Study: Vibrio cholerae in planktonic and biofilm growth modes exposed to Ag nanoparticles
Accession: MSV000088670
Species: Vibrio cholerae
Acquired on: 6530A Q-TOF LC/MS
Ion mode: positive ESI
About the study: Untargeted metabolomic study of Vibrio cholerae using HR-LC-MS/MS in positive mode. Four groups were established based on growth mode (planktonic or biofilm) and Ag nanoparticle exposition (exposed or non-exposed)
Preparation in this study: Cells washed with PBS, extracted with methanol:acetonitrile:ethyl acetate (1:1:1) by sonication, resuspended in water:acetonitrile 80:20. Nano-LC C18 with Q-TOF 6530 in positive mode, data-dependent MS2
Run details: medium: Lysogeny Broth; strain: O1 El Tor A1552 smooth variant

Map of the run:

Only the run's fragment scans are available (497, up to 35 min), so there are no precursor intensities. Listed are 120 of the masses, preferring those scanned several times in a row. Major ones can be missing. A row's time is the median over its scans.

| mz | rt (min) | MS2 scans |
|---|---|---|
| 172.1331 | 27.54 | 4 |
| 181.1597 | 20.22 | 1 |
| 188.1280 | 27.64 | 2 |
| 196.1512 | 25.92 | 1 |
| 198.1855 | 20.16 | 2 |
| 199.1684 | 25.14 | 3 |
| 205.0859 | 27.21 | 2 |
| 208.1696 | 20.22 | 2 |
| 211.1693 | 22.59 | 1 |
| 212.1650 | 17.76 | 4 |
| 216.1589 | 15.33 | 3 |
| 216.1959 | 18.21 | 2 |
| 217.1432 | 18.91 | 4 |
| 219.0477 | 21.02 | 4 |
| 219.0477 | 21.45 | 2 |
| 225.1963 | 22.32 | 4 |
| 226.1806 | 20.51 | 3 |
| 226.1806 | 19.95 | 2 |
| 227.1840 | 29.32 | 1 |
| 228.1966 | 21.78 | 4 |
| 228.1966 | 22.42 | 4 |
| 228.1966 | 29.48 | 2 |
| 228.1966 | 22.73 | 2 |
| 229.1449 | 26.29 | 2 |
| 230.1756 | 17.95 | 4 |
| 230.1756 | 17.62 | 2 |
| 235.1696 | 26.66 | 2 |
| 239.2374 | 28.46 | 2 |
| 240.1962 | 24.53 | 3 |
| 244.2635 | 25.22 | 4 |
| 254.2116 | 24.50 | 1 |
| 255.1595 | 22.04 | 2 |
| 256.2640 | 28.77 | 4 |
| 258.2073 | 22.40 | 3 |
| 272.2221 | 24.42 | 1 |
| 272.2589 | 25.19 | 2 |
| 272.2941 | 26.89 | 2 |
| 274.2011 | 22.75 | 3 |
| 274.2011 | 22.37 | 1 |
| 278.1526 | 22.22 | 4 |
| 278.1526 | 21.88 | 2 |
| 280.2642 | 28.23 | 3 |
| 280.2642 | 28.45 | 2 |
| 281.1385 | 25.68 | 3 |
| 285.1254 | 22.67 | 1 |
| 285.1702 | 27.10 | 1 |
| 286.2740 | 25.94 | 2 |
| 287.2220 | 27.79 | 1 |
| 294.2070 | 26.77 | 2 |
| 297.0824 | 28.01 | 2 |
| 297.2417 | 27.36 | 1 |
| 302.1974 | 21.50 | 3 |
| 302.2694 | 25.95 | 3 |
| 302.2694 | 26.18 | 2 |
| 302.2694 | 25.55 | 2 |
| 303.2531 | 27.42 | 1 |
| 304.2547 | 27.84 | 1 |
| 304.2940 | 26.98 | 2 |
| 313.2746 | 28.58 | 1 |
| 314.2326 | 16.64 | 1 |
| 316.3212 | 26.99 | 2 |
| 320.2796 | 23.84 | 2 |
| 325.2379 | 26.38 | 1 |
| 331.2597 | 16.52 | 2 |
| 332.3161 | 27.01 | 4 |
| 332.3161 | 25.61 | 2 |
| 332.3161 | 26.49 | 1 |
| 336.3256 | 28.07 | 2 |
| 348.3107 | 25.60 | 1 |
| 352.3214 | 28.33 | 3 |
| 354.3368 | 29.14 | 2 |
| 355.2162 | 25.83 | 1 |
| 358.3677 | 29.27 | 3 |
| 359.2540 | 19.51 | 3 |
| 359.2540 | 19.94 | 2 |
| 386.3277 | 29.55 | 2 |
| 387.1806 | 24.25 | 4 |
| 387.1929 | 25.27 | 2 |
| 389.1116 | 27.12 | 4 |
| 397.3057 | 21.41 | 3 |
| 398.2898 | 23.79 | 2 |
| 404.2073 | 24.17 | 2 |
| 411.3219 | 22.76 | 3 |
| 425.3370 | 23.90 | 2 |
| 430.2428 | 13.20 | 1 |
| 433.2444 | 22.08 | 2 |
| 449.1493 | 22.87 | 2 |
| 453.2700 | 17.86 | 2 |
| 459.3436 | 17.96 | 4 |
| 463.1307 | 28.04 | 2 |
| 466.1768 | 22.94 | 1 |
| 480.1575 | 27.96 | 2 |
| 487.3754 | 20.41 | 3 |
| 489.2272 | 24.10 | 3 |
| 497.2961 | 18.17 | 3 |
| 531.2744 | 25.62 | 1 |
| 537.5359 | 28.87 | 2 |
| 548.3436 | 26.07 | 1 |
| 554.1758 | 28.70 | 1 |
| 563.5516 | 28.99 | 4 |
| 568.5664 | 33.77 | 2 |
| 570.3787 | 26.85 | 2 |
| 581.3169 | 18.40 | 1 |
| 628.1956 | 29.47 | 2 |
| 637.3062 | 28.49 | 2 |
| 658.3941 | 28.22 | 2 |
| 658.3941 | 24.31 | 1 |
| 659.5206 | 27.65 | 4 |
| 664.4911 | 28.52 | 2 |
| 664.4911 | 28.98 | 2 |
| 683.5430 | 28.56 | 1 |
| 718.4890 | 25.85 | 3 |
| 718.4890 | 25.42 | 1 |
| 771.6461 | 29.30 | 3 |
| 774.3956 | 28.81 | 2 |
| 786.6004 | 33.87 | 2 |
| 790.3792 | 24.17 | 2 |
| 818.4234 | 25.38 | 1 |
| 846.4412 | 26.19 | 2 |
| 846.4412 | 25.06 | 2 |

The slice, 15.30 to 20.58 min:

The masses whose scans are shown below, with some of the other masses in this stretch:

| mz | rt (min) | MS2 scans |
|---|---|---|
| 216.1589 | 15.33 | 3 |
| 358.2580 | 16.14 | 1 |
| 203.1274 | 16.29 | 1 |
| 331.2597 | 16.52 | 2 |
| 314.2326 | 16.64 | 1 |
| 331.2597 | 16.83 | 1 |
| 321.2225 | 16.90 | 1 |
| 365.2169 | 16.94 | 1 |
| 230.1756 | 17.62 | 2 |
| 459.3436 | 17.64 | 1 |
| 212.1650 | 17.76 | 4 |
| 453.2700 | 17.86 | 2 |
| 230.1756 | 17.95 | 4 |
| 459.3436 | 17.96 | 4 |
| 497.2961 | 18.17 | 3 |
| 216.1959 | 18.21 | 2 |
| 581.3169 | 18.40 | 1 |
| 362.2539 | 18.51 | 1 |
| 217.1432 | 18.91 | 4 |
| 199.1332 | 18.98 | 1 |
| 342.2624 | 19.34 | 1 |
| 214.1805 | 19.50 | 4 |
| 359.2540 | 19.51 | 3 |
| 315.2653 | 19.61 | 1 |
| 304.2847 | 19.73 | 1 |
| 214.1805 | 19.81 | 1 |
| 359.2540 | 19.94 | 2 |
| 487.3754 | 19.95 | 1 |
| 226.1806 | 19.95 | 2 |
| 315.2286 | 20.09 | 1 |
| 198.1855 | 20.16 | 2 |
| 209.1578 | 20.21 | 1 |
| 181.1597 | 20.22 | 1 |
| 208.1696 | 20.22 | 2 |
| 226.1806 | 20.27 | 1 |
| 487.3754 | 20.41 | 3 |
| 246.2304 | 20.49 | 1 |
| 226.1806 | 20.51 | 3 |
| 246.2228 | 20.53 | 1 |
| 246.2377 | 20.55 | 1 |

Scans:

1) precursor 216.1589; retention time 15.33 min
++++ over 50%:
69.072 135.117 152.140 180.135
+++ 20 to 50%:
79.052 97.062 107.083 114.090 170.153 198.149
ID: Ion formula probably C11H22NO3+. A better scan would help confirm this.

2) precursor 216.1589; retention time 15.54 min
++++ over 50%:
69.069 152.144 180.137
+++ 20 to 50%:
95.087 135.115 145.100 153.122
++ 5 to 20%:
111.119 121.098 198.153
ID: Likely formula C11H21NO3 ([M+H]+, ion C11H22NO3+).
Assigned peaks:
m/z 180.137 C11H18NO+ (2 H2O lost)
m/z 152.144 C10H18N+ (CH2O2 + H2O lost)
m/z 145.100 C11H13+
m/z 135.115 C10H15+
m/z 69.069 C5H9+
Ranked candidates for C11H21NO3 [M+H]+:
8-amino-9-methyl-7-oxodecanoic acid, CC(C)C(N)C(=O)CCCCCC(=O)O (13%)
4-amino-5-cyclohexyl-3-hydroxypentanoic acid, NC(CC1CCCCC1)C(O)CC(=O)O (3%)
something else (84%)

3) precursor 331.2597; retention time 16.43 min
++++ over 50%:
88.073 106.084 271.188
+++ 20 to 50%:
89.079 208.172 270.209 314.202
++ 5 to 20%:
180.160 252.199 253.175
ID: Ion formula probably C17H35N2O4+. A better scan would help confirm this.

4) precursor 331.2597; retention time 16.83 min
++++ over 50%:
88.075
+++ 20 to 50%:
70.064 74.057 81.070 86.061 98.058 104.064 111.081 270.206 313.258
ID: Likely formula C17H34N2O4 ([M+H]+, ion C17H35N2O4+). A better scan would help confirm this.
Assigned peaks:
m/z 270.206 C15H28NO3+ (C2H7NO lost)
m/z 111.081 C7H11O+
m/z 98.058 C5H8NO+
m/z 88.075 C4H10NO+
m/z 81.070 C6H9+
m/z 70.064 C4H8N+

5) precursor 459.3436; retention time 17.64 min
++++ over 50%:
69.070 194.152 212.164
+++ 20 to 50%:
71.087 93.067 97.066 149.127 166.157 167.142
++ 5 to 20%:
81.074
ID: Ion formula probably C24H47N2O6+.
Assigned peaks:
m/z 212.164 C12H22NO2+
m/z 194.152 C12H20NO+
m/z 167.142 C11H19O+
m/z 166.157 C11H20N+
m/z 149.127 C6H17N2O2+
m/z 97.066 C6H9O+
m/z 69.070 C5H9+

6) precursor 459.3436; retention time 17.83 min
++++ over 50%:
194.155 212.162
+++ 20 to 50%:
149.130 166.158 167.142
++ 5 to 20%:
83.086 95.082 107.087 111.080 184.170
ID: Ion formula probably C24H47N2O6+.
Assigned peaks:
m/z 212.162 C12H22NO2+
m/z 184.170 C11H22NO+
m/z 167.142 C11H19O+
m/z 166.158 C11H20N+
m/z 111.080 C7H11O+
m/z 83.086 C6H11+

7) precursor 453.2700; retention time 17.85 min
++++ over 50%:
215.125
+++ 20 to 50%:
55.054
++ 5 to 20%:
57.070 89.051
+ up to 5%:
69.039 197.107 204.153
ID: The ion is C21H41O10+. A better scan would help confirm this. Some main peaks are unassigned, so the spectrum may be mixed.

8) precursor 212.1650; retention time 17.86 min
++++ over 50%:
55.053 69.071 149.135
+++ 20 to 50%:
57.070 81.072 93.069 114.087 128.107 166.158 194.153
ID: Likely formula C12H21NO2 ([M+H]+, ion C12H22NO2+).
Assigned peaks:
m/z 194.153 C12H20NO+ (H2O lost)
m/z 166.158 C11H20N+ (CH2O2 lost)
m/z 128.107 C7H14NO+ (C5H8O lost)
m/z 93.069 C7H9+
m/z 57.070 C4H9+
m/z 55.053 C4H7+

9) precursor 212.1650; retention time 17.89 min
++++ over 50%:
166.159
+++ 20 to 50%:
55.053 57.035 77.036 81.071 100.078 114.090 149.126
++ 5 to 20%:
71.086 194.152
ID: Likely formula C12H21NO2 ([M+H]+, ion C12H22NO2+).
Assigned peaks:
m/z 194.152 C12H20NO+ (H2O lost)
m/z 166.159 C11H20N+ (CH2O2 lost)
m/z 114.090 C6H12NO+ (C6H10O lost)
m/z 81.071 C6H9+
m/z 71.086 C5H11+
m/z 55.053 C4H7+

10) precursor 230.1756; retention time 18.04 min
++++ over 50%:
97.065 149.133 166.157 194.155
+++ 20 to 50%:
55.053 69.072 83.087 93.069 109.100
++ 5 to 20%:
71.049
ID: Likely formula C12H23NO3 ([M+H]+, ion C12H24NO3+). Likely class: Fatty Acyls.
Assigned peaks:
m/z 166.157 C11H20N+ (CH2O2 + H2O lost)
m/z 149.133 C11H17+
m/z 109.100 C8H13+
m/z 97.065 C6H9O+
m/z 93.069 C7H9+
m/z 71.049 C4H7O+
m/z 55.053 C4H7+
Ranked candidates for C12H23NO3 [M+H]+:
12-amino-12-oxododecanoic acid, NC(=O)CCCCCCCCCCC(=O)O (in silico) (20%)
something else (80%)

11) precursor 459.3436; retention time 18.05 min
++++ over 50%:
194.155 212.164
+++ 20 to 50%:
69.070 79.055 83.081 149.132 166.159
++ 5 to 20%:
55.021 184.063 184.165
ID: Ion formula probably C24H47N2O6+.
Assigned peaks:
m/z 212.164 C12H22NO2+
m/z 194.155 C12H20NO+
m/z 166.159 C11H20N+
m/z 149.132 C11H17+
m/z 79.055 C6H7+
m/z 69.070 C5H9+

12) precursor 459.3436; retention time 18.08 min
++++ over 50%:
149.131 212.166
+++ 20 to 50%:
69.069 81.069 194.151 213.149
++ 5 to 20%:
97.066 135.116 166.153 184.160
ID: The ion is C24H47N2O6+. Another ion of the same compound would help confirm this.

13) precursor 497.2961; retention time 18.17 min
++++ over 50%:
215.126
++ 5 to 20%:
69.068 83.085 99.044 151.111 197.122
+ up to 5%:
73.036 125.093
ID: Ion formula probably C23H45O11+. A better scan would help confirm this.
Assigned peaks:
m/z 215.126 C11H19O4+
m/z 151.111 C10H15O+
m/z 99.044 C5H7O2+
m/z 83.085 C6H11+

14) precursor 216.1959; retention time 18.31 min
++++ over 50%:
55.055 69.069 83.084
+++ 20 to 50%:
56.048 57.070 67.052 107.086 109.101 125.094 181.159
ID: The ion is C12H26NO2+.
Assigned peaks:
m/z 181.159 C12H21O+ (H2O + NH3 lost)
m/z 109.101 C8H13+
m/z 107.086 C8H11+
m/z 83.084 C6H11+
m/z 69.069 C5H9+
m/z 57.070 C4H9+
m/z 56.048 C3H6N+
m/z 55.055 C4H7+
Ranked candidates for C12H25NO2 [M+H]+:
12-hydroxydodecanamide, NC(=O)CCCCCCCCCCCO (15%)
3-hydroxydodecanamide, CCCCCCCCCC(O)CC(N)=O (7%)
something else (78%)

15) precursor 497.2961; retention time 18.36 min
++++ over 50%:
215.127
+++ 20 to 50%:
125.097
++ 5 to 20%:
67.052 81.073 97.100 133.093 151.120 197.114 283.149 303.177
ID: Likely formula C23H44O11 ([M+H]+, ion C23H45O11+).
Assigned peaks:
m/z 303.177 C15H27O6+
m/z 215.127 C11H19O4+
m/z 125.097 C8H13O+
m/z 97.100 C7H13+
Ranked candidates for C23H44O11 [M+H]+:
O=C(CCCCCCCC(=O)OCCOCCOCCOCCO)OCCOCCOCCO (in silico) (8%)
O=C(O)CCCCCCCC(=O)OCCOCCOCCOCCOCCOCCOCCO (in silico) (5%)
something else (87%)

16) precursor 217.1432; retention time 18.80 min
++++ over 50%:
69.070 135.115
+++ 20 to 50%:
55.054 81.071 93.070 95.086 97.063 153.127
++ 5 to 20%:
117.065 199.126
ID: Likely Undecanedioic acid, O=C(O)CCCCCCCCCC(=O)O (C11H20O4, [M+H]+).
Assigned peaks:
m/z 153.127 C10H17O+ (CH2O2 + H2O lost)
m/z 135.115 C10H15+
m/z 95.086 C7H11+
m/z 93.070 C7H9+
m/z 69.070 C5H9+
m/z 55.054 C4H7+
Ranked candidates for C11H20O4 [M+H]+:
Undecanedioic acid, O=C(O)CCCCCCCCCC(=O)O (83%)
something else (17%)

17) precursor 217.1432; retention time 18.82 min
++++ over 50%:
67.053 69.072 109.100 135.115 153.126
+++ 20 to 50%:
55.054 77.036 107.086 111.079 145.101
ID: The ion is C11H21O4+.
Assigned peaks:
m/z 153.126 C10H17O+ (CH2O2 + H2O lost)
m/z 145.101 C11H13+
m/z 111.079 C7H11O+
m/z 109.100 C8H13+
m/z 107.086 C8H11+
m/z 67.053 C5H7+
m/z 55.054 C4H7+

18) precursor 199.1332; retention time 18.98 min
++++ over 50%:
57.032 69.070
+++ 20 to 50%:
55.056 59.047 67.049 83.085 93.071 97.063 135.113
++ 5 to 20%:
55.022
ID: The ion is C11H19O3+. Some main peaks are unassigned, so the spectrum may be mixed.

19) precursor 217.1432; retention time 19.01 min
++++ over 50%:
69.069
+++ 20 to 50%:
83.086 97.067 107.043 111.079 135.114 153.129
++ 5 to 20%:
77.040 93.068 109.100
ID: Likely formula C11H20O4 ([M+H]+, ion C11H21O4+).
Assigned peaks:
m/z 111.079 C7H11O+
m/z 109.100 C8H13+
m/z 93.068 C7H9+
m/z 83.086 C6H11+
m/z 69.069 C5H9+
Ranked candidates for C11H20O4 [M+H]+:
Undecanedioic acid, O=C(O)CCCCCCCCCC(=O)O (16%)
something else (84%)

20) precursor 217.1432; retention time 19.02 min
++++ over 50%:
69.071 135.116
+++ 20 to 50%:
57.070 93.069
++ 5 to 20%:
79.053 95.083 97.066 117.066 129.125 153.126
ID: Likely Undecanedioic acid, O=C(O)CCCCCCCCCC(=O)O (C11H20O4, [M+H]+). Likely class: Fatty Acyls.
Assigned peaks:
m/z 153.126 C10H17O+ (CH2O2 + H2O lost)
m/z 135.116 C10H15+
m/z 93.069 C7H9+
m/z 79.053 C6H7+
m/z 57.070 C4H9+
Ranked candidates for C11H20O4 [M+H]+:
Undecanedioic acid, O=C(O)CCCCCCCCCC(=O)O (82%)
something else (18%)

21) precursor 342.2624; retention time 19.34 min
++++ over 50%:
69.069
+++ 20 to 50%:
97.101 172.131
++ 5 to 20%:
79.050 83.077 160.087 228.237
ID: Ion formula probably C17H37NNaO4+. Another ion of the same compound would help confirm this.
Assigned peaks:
m/z 172.131 C9H18NO2+
m/z 97.101 C7H13+
m/z 69.069 C5H9+

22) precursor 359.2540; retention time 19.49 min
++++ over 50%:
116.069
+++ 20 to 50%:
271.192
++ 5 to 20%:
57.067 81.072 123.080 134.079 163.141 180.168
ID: Ion formula probably C18H35N2O5+. A better scan would help confirm this.
Assigned peaks:
m/z 123.080 C8H11O+
m/z 116.069 C5H10NO2+

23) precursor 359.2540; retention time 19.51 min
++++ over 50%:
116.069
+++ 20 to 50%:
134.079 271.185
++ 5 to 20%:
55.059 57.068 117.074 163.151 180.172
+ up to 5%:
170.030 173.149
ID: Ion formula probably C18H35N2O5+. A better scan would help confirm this.
Assigned peaks:
m/z 180.172 C12H22N+
m/z 134.079 C5H12NO3+
m/z 116.069 C5H10NO2+

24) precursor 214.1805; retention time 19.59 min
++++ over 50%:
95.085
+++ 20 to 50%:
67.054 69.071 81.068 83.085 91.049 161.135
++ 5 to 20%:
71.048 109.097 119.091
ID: The ion is C12H24NO2+.
Assigned peaks:
m/z 95.085 C7H11+
m/z 83.085 C6H11+
m/z 81.068 C6H9+
m/z 71.048 C4H7O+
m/z 69.071 C5H9+
m/z 67.054 C5H7+

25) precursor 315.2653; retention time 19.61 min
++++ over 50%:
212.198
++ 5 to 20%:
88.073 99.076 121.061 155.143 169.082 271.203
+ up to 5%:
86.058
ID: The ion is C17H35N2O3+. A better scan would help confirm this. Some main peaks are unassigned, so the spectrum may be mixed.

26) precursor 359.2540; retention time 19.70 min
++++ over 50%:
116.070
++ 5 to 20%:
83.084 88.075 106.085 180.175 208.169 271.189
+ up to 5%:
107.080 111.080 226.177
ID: Formula candidates: C18H35N2O5+ 0.87. Top candidate: [M+H]+ of C18H34N2O5. Assuming C18H35N2O5+: assigned product ions: 271.189 C15H27O4+, 208.169 C13H22NO+, 180.175 C12H22N+, 116.070 C5H10NO2+, 106.085 C4H12NO2+, 88.075 C4H10NO+, 83.084 C6H11+.

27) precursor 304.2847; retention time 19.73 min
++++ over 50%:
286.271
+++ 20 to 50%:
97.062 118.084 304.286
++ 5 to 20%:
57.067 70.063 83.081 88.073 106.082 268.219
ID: The ion is C17H38NO3+. A better scan would help confirm this.

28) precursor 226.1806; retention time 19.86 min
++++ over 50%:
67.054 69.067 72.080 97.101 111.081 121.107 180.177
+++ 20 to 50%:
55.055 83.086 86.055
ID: The ion is C13H24NO2+.
Assigned peaks:
m/z 111.081 C7H11O+
m/z 97.101 C7H13+
m/z 83.086 C6H11+
m/z 72.080 C4H10N+
m/z 67.054 C5H7+
m/z 55.055 C4H7+

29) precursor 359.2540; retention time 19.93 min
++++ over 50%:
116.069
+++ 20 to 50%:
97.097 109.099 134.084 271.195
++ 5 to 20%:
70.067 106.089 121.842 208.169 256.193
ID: Ion formula probably C18H35N2O5+. A better scan would help confirm this.
Assigned peaks:
m/z 208.169 C13H22NO+
m/z 116.069 C5H10NO2+
m/z 109.099 C8H13+

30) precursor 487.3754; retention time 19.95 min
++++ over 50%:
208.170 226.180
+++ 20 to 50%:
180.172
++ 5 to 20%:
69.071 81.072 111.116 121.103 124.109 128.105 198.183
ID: Ion formula probably C26H51N2O6+.
Assigned peaks:
m/z 226.180 C13H24NO2+
m/z 208.170 C13H22NO+
m/z 198.183 C12H24NO+
m/z 128.105 C7H14NO+
m/z 111.116 C8H15+
m/z 69.071 C5H9+

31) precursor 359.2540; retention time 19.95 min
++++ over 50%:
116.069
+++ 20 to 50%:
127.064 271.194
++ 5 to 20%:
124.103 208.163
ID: Ion formula probably C18H35N2O5+. A better scan would help confirm this.
Assigned peaks:
m/z 116.069 C5H10NO2+

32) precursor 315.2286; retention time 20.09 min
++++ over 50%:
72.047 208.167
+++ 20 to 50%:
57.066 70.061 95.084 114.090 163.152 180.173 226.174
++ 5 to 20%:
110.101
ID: The ion is C16H31N2O4+. A better scan would help confirm this. Some main peaks are unassigned, so the spectrum may be mixed.

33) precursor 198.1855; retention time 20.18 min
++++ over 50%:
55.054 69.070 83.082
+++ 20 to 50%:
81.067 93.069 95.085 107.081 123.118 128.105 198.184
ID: The ion is C12H24NO+. A better scan would help confirm this.

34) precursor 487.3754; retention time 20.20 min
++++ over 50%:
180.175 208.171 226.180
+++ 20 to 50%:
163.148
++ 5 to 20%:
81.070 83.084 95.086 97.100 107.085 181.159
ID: Ion formula probably C26H51N2O6+.
Assigned peaks:
m/z 226.180 C13H24NO2+
m/z 208.171 C13H22NO+
m/z 181.159 C12H21O+
m/z 180.175 C12H22N+
m/z 163.148 C12H19+
m/z 107.085 C8H11+
m/z 97.100 C7H13+
m/z 95.086 C7H11+
m/z 83.084 C6H11+
m/z 81.070 C6H9+

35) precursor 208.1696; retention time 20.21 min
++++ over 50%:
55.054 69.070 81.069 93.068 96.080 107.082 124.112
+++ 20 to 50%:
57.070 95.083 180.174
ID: Ion formula probably C13H22NO+. A better scan would help confirm this.
Assigned peaks:
m/z 180.174 C12H22N+ (CO lost)
m/z 124.112 C8H14N+ (C5H8O lost)
m/z 96.080 C6H10N+
m/z 81.069 C6H9+
m/z 69.070 C5H9+
m/z 57.070 C4H9+
m/z 55.054 C4H7+

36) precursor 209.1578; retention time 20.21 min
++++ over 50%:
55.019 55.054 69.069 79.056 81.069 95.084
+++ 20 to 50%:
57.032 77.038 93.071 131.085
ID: Unassigned.

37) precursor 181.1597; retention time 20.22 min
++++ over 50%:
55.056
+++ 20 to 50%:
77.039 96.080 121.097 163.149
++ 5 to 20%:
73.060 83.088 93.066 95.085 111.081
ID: Ion formula probably C12H21O+. Some main peaks are unassigned, so the spectrum may be mixed.

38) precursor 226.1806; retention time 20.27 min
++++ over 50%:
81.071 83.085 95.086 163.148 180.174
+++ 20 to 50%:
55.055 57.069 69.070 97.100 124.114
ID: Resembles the [M+H-H2O]+ spectrum of FA 13:1;O2 (m/z 227.1642); the precursor differs by +HN -O. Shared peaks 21, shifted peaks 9. Ion formula C13H24NO2+. Most simply O replaced by NH (such as acid to amide), position undetermined. The link is tentative.
Assigned peaks:
m/z 180.174 C12H22N+ (CH2O2 lost)
m/z 163.148 C12H19+ (CH5NO2 lost)
m/z 97.100 C7H13+
m/z 95.086 C7H11+
m/z 83.085 C6H11+
m/z 81.071 C6H9+
m/z 69.070 C5H9+
m/z 57.069 C4H9+
m/z 55.055 C4H7+

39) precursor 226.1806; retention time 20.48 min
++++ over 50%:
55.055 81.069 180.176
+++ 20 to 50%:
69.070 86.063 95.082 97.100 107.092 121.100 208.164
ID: The ion is C13H24NO2+.
Assigned peaks:
m/z 180.176 C12H22N+ (CH2O2 lost)
m/z 121.100 C9H13+
m/z 97.100 C7H13+
m/z 81.069 C6H9+
m/z 69.070 C5H9+
m/z 55.055 C4H7+

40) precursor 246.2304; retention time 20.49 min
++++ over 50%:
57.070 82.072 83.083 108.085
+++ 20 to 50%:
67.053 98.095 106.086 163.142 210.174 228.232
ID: No confident match or formula.

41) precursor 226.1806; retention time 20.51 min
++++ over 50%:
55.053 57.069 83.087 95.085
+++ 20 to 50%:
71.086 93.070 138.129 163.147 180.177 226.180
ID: The ion is C13H24NO2+.
Assigned peaks:
m/z 226.180 precursor
m/z 163.147 C12H19+ (CH5NO2 lost)
m/z 138.129 C9H16N+ (C4H8O2 lost)
m/z 95.085 C7H11+
m/z 93.070 C7H9+
m/z 83.087 C6H11+
m/z 71.086 C5H11+
m/z 57.069 C4H9+
m/z 55.053 C4H7+

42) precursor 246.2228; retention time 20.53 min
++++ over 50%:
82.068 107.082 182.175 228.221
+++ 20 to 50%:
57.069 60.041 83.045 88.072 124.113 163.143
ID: By mass alone: 124.113 C8H14N+, 57.069 C4H9+.

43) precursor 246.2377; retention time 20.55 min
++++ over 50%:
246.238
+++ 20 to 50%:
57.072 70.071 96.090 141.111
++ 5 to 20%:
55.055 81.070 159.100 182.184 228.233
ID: Not annotated.

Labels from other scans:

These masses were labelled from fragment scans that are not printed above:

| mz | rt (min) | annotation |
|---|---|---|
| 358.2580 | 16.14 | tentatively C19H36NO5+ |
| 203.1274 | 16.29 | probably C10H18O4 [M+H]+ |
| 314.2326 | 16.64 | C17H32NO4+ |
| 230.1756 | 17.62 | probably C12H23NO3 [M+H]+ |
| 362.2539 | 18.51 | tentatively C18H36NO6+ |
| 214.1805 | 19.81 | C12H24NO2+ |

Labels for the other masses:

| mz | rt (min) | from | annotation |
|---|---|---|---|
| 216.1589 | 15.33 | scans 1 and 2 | probably C11H21NO3 [M+H]+ |
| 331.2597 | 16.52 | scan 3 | tentatively C17H35N2O4+ |
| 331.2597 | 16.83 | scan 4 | probably C17H34N2O4 [M+H]+ |
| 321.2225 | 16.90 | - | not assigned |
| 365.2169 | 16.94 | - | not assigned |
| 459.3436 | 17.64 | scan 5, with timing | probably [2M+H]+ of the molecule that gives 230.1756 (C12H23NO3) |
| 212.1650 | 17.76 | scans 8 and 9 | probably C12H21NO2 [M+H]+ |
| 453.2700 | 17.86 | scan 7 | probably C21H41O10+ (the spectrum may be mixed) |
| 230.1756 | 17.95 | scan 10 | probably C12H23NO3 [M+H]+ |
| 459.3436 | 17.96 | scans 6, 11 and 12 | tentatively C24H47N2O6+ |
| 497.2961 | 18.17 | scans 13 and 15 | probably C23H44O11 [M+H]+ |
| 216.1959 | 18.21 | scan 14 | C12H26NO2+ |
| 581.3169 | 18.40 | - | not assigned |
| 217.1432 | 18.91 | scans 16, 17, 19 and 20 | likely Undecanedioic acid, C11H20O4 [M+H]+ |
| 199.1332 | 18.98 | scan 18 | probably C11H19O3+ (the spectrum may be mixed) |
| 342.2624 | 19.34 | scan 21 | tentatively C17H37NNaO4+ |
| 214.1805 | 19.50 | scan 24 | C12H24NO2+ |
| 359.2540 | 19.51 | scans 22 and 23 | tentatively C18H35N2O5+ |
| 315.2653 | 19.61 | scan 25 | probably C17H35N2O3+ (the spectrum may be mixed) |
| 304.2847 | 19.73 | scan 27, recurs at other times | probably C17H38NO3+ (perhaps background, or a peak's tail) |
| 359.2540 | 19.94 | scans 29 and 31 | tentatively C18H35N2O5+ |
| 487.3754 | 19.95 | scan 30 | tentatively C26H51N2O6+ |
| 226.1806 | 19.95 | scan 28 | C13H24NO2+ |
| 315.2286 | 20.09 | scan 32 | probably C16H31N2O4+ (the spectrum may be mixed) |
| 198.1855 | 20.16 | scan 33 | probably C12H24NO+ |
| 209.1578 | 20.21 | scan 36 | not assigned |
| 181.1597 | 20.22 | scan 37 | tentatively C12H21O+ (the spectrum may be mixed) |
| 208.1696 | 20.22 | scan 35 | tentatively C13H22NO+ |
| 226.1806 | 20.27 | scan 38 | C13H24NO2+ |
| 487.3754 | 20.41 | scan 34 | tentatively C26H51N2O6+ |
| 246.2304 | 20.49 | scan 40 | not assigned |
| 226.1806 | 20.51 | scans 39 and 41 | C13H24NO2+ |
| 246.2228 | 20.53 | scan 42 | not assigned |
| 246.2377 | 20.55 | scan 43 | not assigned |

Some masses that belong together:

- At 17.62 min, 2 masses probably come from one molecule, C12H23NO3: 230.1756 [M+H]+ and 459.3436 [2M+H]+.